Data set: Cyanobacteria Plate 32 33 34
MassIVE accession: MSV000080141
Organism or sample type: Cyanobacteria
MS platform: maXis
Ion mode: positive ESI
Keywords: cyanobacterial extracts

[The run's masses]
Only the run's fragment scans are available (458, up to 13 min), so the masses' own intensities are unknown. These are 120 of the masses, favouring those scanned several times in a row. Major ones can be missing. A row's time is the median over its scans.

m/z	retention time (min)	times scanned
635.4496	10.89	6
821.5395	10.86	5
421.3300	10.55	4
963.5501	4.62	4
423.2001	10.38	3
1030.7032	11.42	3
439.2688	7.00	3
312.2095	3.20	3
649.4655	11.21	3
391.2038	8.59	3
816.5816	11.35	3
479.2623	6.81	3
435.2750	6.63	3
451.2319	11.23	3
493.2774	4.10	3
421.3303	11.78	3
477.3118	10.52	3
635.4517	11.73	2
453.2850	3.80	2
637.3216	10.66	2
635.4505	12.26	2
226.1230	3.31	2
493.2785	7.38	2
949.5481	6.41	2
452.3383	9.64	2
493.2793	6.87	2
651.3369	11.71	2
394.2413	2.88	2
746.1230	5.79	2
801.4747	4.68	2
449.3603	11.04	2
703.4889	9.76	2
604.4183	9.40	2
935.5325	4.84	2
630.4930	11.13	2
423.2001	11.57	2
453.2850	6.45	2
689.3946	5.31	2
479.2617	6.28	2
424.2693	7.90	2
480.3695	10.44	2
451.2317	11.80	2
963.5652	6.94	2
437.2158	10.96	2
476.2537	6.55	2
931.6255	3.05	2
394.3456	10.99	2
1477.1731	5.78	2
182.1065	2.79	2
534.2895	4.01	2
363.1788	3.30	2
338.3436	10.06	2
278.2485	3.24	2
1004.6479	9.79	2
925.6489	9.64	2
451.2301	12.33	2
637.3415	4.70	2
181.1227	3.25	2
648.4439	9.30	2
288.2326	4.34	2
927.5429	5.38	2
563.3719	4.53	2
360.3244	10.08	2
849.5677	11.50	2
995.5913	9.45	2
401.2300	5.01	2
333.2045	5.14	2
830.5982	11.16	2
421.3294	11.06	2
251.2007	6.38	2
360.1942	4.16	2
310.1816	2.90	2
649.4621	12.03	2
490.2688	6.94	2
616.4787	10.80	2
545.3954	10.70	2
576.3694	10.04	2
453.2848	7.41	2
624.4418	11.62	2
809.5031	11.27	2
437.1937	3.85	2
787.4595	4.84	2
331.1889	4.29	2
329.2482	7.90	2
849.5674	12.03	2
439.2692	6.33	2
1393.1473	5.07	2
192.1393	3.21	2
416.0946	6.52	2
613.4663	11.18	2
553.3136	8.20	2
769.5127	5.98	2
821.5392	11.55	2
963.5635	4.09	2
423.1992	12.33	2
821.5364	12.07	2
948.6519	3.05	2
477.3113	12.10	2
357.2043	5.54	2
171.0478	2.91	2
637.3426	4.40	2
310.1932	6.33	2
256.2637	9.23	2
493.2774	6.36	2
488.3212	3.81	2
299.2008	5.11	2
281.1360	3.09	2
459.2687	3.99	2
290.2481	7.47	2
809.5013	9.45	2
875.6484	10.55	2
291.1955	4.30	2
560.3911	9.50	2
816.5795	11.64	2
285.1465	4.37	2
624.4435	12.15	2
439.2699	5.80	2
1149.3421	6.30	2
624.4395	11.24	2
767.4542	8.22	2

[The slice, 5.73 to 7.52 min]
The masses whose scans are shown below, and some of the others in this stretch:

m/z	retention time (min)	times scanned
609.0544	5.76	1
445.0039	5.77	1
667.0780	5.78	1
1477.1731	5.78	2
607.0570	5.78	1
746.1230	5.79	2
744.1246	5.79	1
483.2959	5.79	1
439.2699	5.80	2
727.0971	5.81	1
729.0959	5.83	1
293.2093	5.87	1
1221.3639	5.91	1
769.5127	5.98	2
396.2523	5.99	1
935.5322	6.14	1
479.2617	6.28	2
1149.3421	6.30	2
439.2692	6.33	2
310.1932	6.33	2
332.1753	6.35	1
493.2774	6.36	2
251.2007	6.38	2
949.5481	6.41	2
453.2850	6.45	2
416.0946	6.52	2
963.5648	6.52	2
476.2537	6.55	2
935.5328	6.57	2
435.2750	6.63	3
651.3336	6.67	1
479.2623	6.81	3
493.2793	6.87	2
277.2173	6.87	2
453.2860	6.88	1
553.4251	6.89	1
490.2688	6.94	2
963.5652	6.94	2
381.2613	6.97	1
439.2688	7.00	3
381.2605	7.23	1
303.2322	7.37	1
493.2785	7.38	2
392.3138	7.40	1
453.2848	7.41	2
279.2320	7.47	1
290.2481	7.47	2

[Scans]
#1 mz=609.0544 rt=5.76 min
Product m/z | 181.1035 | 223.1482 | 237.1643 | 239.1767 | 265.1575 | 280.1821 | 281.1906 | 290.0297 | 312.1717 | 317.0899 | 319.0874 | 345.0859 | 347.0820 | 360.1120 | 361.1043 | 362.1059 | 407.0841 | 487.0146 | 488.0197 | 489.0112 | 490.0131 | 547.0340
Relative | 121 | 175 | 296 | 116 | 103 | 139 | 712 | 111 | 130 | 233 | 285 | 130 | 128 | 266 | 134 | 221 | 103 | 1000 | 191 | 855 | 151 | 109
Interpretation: No annotation.

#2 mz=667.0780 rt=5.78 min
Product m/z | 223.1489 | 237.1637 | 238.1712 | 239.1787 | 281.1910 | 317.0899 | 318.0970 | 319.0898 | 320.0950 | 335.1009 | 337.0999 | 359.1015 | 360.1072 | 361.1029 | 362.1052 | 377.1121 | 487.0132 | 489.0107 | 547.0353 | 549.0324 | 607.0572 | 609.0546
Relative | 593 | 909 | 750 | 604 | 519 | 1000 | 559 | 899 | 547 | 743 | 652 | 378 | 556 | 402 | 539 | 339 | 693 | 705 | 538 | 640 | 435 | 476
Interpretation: Neutral losses: C2H4O2 to 607.0572, C6H12O6 to 487.0132.

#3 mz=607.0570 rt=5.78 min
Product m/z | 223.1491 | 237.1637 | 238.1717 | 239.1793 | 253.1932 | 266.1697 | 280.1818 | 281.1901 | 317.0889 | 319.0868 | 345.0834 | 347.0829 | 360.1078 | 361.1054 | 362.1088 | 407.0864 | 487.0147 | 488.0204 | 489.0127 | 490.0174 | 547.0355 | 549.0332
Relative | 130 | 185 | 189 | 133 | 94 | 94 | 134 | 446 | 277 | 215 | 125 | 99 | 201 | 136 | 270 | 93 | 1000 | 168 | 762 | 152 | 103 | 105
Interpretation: Neutral losses: C2H4O2 to 547.0355.

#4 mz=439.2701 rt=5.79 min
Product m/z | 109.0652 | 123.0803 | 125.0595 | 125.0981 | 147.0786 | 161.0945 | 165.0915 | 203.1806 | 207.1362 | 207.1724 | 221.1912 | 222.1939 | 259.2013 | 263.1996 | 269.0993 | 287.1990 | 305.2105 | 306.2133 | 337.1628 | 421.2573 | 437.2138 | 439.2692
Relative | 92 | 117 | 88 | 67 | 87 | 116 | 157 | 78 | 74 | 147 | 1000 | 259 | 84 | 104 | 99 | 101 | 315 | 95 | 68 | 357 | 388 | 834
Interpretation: Neutral losses: H2O to 421.2573. Small ions: 109.0652 C7H9O+.

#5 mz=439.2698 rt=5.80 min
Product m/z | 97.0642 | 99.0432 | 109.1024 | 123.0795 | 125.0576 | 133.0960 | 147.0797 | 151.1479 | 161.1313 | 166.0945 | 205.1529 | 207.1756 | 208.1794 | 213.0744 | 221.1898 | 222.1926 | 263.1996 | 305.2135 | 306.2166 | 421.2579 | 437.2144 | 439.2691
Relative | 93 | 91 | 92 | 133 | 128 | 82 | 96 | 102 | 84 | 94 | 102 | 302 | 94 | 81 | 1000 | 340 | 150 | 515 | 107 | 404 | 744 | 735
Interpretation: Neutral losses: H2O to 421.2579. Small ions: 151.1479 C11H19+, 133.0960 C5H13N2O2+.

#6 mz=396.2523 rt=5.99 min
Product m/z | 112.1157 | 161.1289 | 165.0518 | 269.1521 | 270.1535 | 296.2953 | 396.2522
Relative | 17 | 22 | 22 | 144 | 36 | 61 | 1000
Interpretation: Composition C23H35NNaO3+; not identified further. Another ion of the same compound would help confirm this. Confidence 0.91.
Fragment ions: 165.0518: C7H10NaO3+; 396.2522: C23H35NNaO3+ precursor

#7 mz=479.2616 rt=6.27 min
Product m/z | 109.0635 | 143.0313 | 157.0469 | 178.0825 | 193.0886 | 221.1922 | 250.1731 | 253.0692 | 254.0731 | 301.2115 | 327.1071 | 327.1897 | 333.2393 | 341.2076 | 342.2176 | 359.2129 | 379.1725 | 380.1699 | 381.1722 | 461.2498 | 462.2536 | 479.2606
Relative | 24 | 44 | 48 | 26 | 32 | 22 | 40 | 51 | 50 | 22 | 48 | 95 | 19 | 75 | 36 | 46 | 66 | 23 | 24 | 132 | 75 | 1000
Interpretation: Tentative composition C24H40NaO8+. Confidence 0.55.
Fragment ions: 143.0313: C4H8NaO4+; 157.0469: C5H10NaO4+; 250.1731: C19H22+•; 333.2393: C19H34NaO3+ loss of C5H6O5; 341.2076: C20H30NaO3+ loss of C4H10O5; 379.1725: C18H28NaO7+ loss of C6H12O; 461.2498: C24H38NaO7+ loss of H2O; 479.2606: C24H40NaO8+ precursor

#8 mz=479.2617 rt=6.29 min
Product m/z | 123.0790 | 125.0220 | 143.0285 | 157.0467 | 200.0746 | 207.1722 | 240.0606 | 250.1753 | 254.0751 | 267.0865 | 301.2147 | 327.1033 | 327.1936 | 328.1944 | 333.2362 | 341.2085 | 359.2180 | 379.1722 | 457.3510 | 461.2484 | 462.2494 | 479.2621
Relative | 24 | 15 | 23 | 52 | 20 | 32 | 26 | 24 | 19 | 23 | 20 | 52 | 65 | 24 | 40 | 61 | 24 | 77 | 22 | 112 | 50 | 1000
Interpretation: Tentative composition C24H40NaO8+. Confidence 0.55.
Fragment ions: 123.0790: C6H12NaO+; 157.0467: C5H10NaO4+; 207.1722: C12H24NaO+; 267.0865: C13H15O6+; 327.1033: C13H20NaO8+ loss of C11H20; 341.2085: C20H30NaO3+ loss of C4H10O5; 359.2180: C20H32NaO4+ loss of C4H8O4; 379.1722: C18H28NaO7+ loss of C6H12O; 461.2484: C24H38NaO7+ loss of H2O; 479.2621: C24H40NaO8+ precursor

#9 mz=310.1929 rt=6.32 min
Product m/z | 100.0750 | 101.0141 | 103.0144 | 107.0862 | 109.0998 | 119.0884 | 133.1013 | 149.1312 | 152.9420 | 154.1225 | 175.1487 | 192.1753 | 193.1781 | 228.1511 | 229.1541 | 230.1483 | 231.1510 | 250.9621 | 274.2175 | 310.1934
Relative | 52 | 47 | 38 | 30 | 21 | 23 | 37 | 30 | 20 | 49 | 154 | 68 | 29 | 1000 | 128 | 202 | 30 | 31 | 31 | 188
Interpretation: [M+H]+ of C18H28ClNO; probably Janthielamide, CC(C)=CC(=O)NCCC(C)C=CCC(C)C=CC=CCl or a near isomer. Confidence 0.79. Class: Fatty Acyls.
Fragment ions: 100.0750: C5H10NO+; 101.0141: C5H6Cl+; 154.1225: C9H16NO+ loss of C9H13Cl; 175.1487: C13H19+ loss of C5H10ClNO; 192.1753: C13H22N+ loss of C5H7ClO; 228.1511: C13H23ClN+ loss of C5H6O; 310.1934: C18H29ClNO+ precursor

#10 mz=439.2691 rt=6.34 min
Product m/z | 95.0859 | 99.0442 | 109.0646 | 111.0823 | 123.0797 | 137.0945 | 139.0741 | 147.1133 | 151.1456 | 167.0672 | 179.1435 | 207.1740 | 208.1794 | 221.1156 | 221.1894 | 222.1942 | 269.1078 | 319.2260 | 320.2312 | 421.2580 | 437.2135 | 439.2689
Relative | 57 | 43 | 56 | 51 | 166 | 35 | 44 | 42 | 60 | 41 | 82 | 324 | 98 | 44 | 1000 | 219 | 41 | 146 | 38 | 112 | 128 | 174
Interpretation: Tentative composition C24H39O7+. Confidence 0.64.
Fragment ions: 95.0859: C7H11+; 99.0442: C5H7O2+; 109.0646: C7H9O+; 123.0797: C8H11O+; 179.1435: C12H19O+; 207.1740: C14H23O+; 221.1156: C13H17O3+; 221.1894: C15H25O+; 319.2260: C20H31O3+ loss of C4H8O4; 421.2580: C24H37O6+ loss of H2O; 439.2689: C24H39O7+ precursor

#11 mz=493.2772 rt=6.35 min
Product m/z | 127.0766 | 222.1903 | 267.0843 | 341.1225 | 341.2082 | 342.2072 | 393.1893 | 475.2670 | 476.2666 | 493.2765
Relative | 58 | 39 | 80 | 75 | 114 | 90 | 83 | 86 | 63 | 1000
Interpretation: Tentative composition C25H42NaO8+. Confidence 0.65.
Fragment ions: 267.0843: C11H16NaO6+; 341.2082: C20H30NaO3+ loss of C5H12O5; 393.1893: C19H30NaO7+ loss of C6H12O; 475.2670: C25H40NaO7+ loss of H2O; 493.2765: C25H42NaO8+ precursor

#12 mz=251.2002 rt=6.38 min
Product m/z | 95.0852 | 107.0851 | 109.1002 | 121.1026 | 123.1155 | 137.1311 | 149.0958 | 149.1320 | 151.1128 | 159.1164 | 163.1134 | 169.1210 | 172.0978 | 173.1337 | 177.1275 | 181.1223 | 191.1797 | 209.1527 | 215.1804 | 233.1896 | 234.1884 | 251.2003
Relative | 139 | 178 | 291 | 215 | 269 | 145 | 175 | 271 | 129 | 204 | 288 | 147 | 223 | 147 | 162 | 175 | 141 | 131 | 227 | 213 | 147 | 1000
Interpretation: A weak lead: FA 16:3, C16H26O2, [M+H]+. Confidence 0.55.
Fragment ions: 95.0852: C7H11+ loss of C9H16O2; 107.0851: C8H11+ loss of C8H16O2; 109.1002: C8H13+ loss of C8H14O2; 149.0958: C10H13O+ loss of C6H14O; 149.1320: C11H17+ loss of C5H10O2; 151.1128: C10H15O+ loss of C6H12O; 177.1275: C12H17O+ loss of C4H10O; 181.1223: C11H17O2+ loss of C5H10; 191.1797: C14H23+ loss of C2H4O2; 209.1527: C13H21O2+ loss of C3H6; 215.1804: C16H23+ loss of 2 H2O; 233.1896: C16H25O+ loss of H2O; 251.2003: C16H27O2+ precursor

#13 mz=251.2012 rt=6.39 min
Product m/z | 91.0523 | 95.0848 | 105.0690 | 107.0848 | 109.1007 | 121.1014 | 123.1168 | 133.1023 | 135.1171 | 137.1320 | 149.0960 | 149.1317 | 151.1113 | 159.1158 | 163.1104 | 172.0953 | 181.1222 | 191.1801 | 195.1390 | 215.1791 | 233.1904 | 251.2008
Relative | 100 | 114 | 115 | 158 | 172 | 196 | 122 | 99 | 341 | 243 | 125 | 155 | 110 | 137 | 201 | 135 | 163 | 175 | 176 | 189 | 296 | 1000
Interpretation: C16H27O2+; most likely C16H26O2 as [M+H]+. No structure assigned. Confidence 0.77.
Possible structures for C16H26O2 [M+H]+ (probability): 3,7,10,11-tetramethyldodeca-2,4,10-trienoic acid, CC(C=CCC(C)CCC(C)=C(C)C)=CC(=O)O, p=9%; 3,7,11-trimethyltrideca-2,4,10-trienoic acid, CCC(C)=CCCC(C)CC=CC(C)=CC(=O)O, p=7%; Sclareolide, CC1(C)CCCC2(C)C1CCC1(C)OC(=O)CC12, p=4%; something else, p=80%
Fragment ions: 95.0848: C7H11+ loss of C9H16O2; 105.0690: C8H9+ loss of C8H18O2; 107.0848: C8H11+ loss of C8H16O2; 109.1007: C8H13+ loss of C8H14O2; 121.1014: C9H13+ loss of C7H14O2; 123.1168: C9H15+ loss of C7H12O2; 135.1171: C10H15+ loss of C6H12O2; 137.1320: C10H17+ loss of C6H10O2; 149.0960: C10H13O+ loss of C6H14O; 149.1317: C11H17+ loss of C5H10O2; 151.1113: C10H15O+ loss of C6H12O; 181.1222: C11H17O2+ loss of C5H10; 191.1801: C14H23+ loss of C2H4O2; 195.1390: C12H19O2+ loss of C4H8; 215.1791: C16H23+ loss of 2 H2O; 233.1904: C16H25O+ loss of H2O; 251.2008: C16H27O2+ precursor

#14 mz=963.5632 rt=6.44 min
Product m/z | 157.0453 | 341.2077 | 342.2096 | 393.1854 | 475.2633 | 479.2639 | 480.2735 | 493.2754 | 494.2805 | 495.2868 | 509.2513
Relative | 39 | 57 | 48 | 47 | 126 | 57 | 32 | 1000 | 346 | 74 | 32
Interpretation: Tentative composition C50H84NaO16+. Confidence 0.84.
Fragment ions: 341.2077: C20H30NaO3+

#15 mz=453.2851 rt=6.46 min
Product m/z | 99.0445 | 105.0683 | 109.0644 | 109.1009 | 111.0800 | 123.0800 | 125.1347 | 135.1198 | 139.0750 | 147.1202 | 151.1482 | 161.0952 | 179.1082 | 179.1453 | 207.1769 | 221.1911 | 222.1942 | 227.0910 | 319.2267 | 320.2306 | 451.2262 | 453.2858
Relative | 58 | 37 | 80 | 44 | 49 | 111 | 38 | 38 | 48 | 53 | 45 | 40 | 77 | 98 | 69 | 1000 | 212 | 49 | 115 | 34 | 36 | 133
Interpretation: Tentative composition C25H41O7+. Confidence 0.51.
Fragment ions: 99.0445: C5H7O2+; 109.0644: C7H9O+; 109.1009: C8H13+; 111.0800: C7H11O+; 123.0800: C8H11O+; 139.0750: C8H11O2+; 151.1482: C11H19+; 161.0952: C11H13O+; 221.1911: C15H25O+; 227.0910: C11H15O5+; 319.2267: C20H31O3+ loss of C5H10O4; 453.2858: C25H41O7+ precursor

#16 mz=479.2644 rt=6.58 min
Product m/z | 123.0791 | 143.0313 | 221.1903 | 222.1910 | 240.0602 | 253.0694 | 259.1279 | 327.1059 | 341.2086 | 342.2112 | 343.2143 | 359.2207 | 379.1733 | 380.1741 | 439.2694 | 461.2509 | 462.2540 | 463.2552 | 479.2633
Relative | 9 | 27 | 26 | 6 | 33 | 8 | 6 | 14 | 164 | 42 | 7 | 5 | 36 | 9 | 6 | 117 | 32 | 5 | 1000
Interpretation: C24H40NaO8+; most likely C24H40O8 as [M+Na]+. No structure assigned. Confidence 0.90.
Fragment ions: 143.0313: C4H8NaO4+; 221.1903: C15H25O+; 379.1733: C18H28NaO7+ loss of C6H12O; 461.2509: C24H38NaO7+ loss of H2O; 479.2633: C24H40NaO8+ precursor

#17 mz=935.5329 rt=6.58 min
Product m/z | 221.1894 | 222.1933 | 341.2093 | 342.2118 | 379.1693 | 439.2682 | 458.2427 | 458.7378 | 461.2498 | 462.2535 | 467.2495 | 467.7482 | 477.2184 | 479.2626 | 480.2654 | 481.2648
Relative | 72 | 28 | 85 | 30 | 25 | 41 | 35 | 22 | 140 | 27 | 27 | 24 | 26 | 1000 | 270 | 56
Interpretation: Tentative composition C48H80NaO16+. Confidence 0.57.
Fragment ions: 221.1894: C15H25O+

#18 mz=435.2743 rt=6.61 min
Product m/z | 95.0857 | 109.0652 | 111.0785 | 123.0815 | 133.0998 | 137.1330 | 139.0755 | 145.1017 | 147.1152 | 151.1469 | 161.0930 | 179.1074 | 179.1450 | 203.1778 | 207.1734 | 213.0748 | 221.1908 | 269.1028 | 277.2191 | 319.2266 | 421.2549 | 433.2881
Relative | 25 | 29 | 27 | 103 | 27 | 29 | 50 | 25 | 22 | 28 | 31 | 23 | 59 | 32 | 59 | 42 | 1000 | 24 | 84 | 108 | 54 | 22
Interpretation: Tentative composition C25H39O6+. Another ion of the same compound would help confirm this. Confidence 0.51.
Fragment ions: 139.0755: C8H11O2+; 207.1734: C14H23O+; 213.0748: C10H13O5+; 221.1908: C15H25O+; 319.2266: C20H31O3+ loss of C5H8O3

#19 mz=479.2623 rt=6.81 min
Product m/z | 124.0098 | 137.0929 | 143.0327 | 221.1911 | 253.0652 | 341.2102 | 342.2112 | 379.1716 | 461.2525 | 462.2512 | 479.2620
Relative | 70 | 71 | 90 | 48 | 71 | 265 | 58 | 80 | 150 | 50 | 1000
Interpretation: C24H40NaO8+; most likely C24H40O8 as [M+Na]+. No structure assigned. Confidence 0.88.
Fragment ions: 137.0929: C7H14NaO+; 143.0327: C6H7O4+; 221.1911: C15H25O+; 379.1716: C18H28NaO7+ loss of C6H12O; 461.2525: C24H38NaO7+ loss of H2O; 479.2620: C24H40NaO8+ precursor

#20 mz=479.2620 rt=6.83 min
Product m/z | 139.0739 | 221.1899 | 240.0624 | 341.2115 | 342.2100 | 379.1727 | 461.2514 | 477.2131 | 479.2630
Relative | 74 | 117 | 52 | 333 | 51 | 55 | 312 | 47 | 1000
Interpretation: C24H40NaO8+; most likely C24H40O8 as [M+Na]+. No structure assigned. Confidence 0.87.
Fragment ions: 139.0739: C6H12NaO2+; 221.1899: C15H25O+; 240.0624: C11H12O6+•; 341.2115: C22H29O3+; 379.1727: C18H28NaO7+ loss of C6H12O; 461.2514: C24H38NaO7+ loss of H2O; 479.2630: C24H40NaO8+ precursor

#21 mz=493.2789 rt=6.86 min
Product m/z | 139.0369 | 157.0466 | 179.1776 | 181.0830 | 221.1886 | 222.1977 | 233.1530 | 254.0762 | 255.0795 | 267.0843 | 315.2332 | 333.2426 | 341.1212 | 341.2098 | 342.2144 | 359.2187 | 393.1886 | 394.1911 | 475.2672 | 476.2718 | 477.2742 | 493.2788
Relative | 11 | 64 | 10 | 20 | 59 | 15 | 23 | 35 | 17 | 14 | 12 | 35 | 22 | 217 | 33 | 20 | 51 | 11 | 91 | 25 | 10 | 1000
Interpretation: C25H42NaO8+; most likely C25H42O8 as [M+Na]+. No structure assigned. Confidence 0.80.
Possible structures for C25H42O8 [M+Na]+ (probability): CCCCCC(O)C=CC1C(=O)CC(O)C1CCCCCCC(=O)OC(CO)COC(C)=O, p=16%; CCCCCC(O)C=CC1C(=O)CC(O)C1CCCCCCC(=O)OCC(CO)OC(C)=O, p=13%; CCCCCC(O)C=CC1C(=O)CC(O)C1CCCCCCC(=O)OCC(O)COC(C)=O, p=10%; something else, p=61%
Fragment ions: 139.0369: C5H8NaO3+; 157.0466: C5H10NaO4+; 181.0830: C8H14NaO3+; 233.1530: C15H21O2+; 267.0843: C11H16NaO6+; 315.2332: C21H31O2+; 333.2426: C21H33O3+ loss of C4H9NaO5; 359.2187: C20H32NaO4+ loss of C5H10O4; 393.1886: C19H30NaO7+ loss of C6H12O; 475.2672: C25H40NaO7+ loss of H2O; 493.2788: C25H42NaO8+ precursor

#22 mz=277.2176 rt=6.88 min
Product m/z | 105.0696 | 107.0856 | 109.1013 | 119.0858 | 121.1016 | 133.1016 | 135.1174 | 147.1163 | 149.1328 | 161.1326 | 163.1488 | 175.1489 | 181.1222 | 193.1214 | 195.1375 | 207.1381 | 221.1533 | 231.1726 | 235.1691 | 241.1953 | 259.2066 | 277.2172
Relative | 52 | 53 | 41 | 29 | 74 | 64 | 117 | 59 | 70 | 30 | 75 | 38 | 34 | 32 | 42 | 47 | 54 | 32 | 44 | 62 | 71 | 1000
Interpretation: Composition C18H29O2+; not identified further. This scan alone may not settle the call. Confidence 0.93.
Fragment ions: 105.0696: C8H9+ loss of C10H20O2; 107.0856: C8H11+ loss of C10H18O2; 109.1013: C8H13+ loss of C10H16O2; 119.0858: C9H11+ loss of C9H18O2; 121.1016: C9H13+ loss of C9H16O2; 133.1016: C10H13+ loss of C8H16O2; 135.1174: C10H15+ loss of C8H14O2; 147.1163: C11H15+ loss of C7H14O2; 149.1328: C11H17+ loss of C7H12O2; 161.1326: C12H17+ loss of C6H12O2; 163.1488: C12H19+ loss of C6H10O2; 175.1489: C13H19+ loss of C5H10O2; 181.1222: C11H17O2+ loss of C7H12; 193.1214: C12H17O2+ loss of C6H12; 195.1375: C12H19O2+ loss of C6H10; 207.1381: C13H19O2+ loss of C5H10; 221.1533: C14H21O2+ loss of C4H8; 235.1691: C15H23O2+ loss of C3H6; 241.1953: C18H25+ loss of 2 H2O; 259.2066: C18H27O+ loss of H2O; 277.2172: C18H29O2+ precursor

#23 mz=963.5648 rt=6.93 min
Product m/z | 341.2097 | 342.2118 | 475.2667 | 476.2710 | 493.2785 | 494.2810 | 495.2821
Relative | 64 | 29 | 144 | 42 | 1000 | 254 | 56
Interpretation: Appears at about the same time as scan 21, and together they fit one molecule, C25H42O8, as [M+Na]+ there and [2M+Na]+ here. That would make the ion C50H84NaO16+.

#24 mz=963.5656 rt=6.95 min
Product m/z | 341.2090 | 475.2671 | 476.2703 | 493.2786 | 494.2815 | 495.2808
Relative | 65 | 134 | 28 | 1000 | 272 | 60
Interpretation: Appears at about the same time as scan 21, and the two masses fit one molecule, C25H42O8, as [M+Na]+ there and [2M+Na]+ here. That would make the ion C50H84NaO16+.

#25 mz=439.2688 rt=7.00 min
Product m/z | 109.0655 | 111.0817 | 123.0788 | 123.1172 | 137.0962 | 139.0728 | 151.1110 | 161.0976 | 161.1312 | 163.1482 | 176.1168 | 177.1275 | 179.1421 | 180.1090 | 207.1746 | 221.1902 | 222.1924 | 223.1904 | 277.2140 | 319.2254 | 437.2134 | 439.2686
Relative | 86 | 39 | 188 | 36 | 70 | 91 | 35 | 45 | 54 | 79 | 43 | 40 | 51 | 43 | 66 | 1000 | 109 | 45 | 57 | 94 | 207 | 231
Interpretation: Small ions: 163.1482 C12H19+, 109.0655 C7H9O+.

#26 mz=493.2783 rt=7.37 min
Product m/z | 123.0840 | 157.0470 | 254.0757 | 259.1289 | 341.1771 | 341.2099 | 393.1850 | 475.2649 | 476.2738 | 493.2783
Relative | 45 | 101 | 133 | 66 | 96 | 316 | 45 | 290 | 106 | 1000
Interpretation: C25H42NaO8+; most likely C25H42O8 as [M+Na]+. No structure assigned. Confidence 0.80.
Possible structures for C25H42O8 [M+Na]+ (probability): CCCCCC(O)C=CC1C(=O)CC(O)C1CCCCCCC(=O)OC(CO)COC(C)=O, p=16%; CCCCCC(O)C=CC1C(=O)CC(O)C1CCCCCCC(=O)OCC(CO)OC(C)=O, p=13%; CCCCCC(O)C=CC1C(=O)CC(O)C1CCCCCCC(=O)OCC(O)COC(C)=O, p=10%; something else, p=61%
Fragment ions: 157.0470: C5H10NaO4+; 259.1289: C14H20NaO3+; 475.2649: C25H40NaO7+ loss of H2O; 476.2738: C25H41NaO7+•; 493.2783: C25H42NaO8+ precursor

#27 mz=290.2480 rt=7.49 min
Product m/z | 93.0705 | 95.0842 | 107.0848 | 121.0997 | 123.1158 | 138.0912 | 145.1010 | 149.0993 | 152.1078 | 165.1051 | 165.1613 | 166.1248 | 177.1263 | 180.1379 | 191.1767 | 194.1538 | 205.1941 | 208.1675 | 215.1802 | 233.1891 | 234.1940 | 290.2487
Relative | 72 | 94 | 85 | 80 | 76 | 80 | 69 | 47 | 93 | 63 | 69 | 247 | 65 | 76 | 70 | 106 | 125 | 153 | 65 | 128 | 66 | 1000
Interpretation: C19H32NO+; most likely C19H31NO as [M+H]+. No structure assigned.

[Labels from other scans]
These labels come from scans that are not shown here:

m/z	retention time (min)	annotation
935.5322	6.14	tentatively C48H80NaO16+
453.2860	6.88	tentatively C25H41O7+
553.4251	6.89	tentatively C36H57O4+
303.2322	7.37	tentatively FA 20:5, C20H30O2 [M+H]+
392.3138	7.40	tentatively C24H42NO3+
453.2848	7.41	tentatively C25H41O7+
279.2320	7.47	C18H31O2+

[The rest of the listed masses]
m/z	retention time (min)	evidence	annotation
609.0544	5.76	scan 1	no label
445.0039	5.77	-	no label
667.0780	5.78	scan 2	no label
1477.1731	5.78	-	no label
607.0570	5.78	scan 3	no label
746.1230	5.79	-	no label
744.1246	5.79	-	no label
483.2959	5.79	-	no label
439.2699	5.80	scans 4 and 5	no label
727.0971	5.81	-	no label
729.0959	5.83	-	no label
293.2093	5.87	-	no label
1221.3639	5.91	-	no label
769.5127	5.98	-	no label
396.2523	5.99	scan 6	probably C23H35NNaO3+
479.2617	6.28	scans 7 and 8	tentatively C24H40NaO8+
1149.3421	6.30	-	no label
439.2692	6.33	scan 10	tentatively C24H39O7+
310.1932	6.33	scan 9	likely Janthielamide or an isomer, C18H28ClNO [M+H]+
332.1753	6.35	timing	probably [M+Na]+ of the molecule that gives 310.1932 (likely Janthielamide or an isomer)
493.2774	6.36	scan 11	tentatively C25H42NaO8+
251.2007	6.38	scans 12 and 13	tentatively FA 16:3, C16H26O2 [M+H]+
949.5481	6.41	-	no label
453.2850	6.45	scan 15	tentatively C25H41O7+
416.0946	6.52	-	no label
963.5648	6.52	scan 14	tentatively C50H84NaO16+
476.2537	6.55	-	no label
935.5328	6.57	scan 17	tentatively C48H80NaO16+
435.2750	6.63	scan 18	tentatively C25H39O6+
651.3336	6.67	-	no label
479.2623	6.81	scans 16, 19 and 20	probably C24H40O8 [M+Na]+
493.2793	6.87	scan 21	probably C25H42O8 [M+Na]+
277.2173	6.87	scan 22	probably C18H29O2+
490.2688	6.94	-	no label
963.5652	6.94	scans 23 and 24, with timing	probably [2M+Na]+ of the molecule that gives 493.2793 (C25H42O8)
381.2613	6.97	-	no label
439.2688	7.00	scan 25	no label
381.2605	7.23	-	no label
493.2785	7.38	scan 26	probably C25H42O8 [M+Na]+
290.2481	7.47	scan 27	probably C19H31NO [M+H]+

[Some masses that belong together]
- At 6.33 min, 2 masses probably come from one molecule, likely Janthielamide or an isomer (C18H28ClNO): 310.1932 [M+H]+ and 332.1753 [M+Na]+.
- At 6.87 min, 2 masses probably come from one molecule, C25H42O8: 493.2793 [M+Na]+ and 963.5652 [2M+Na]+.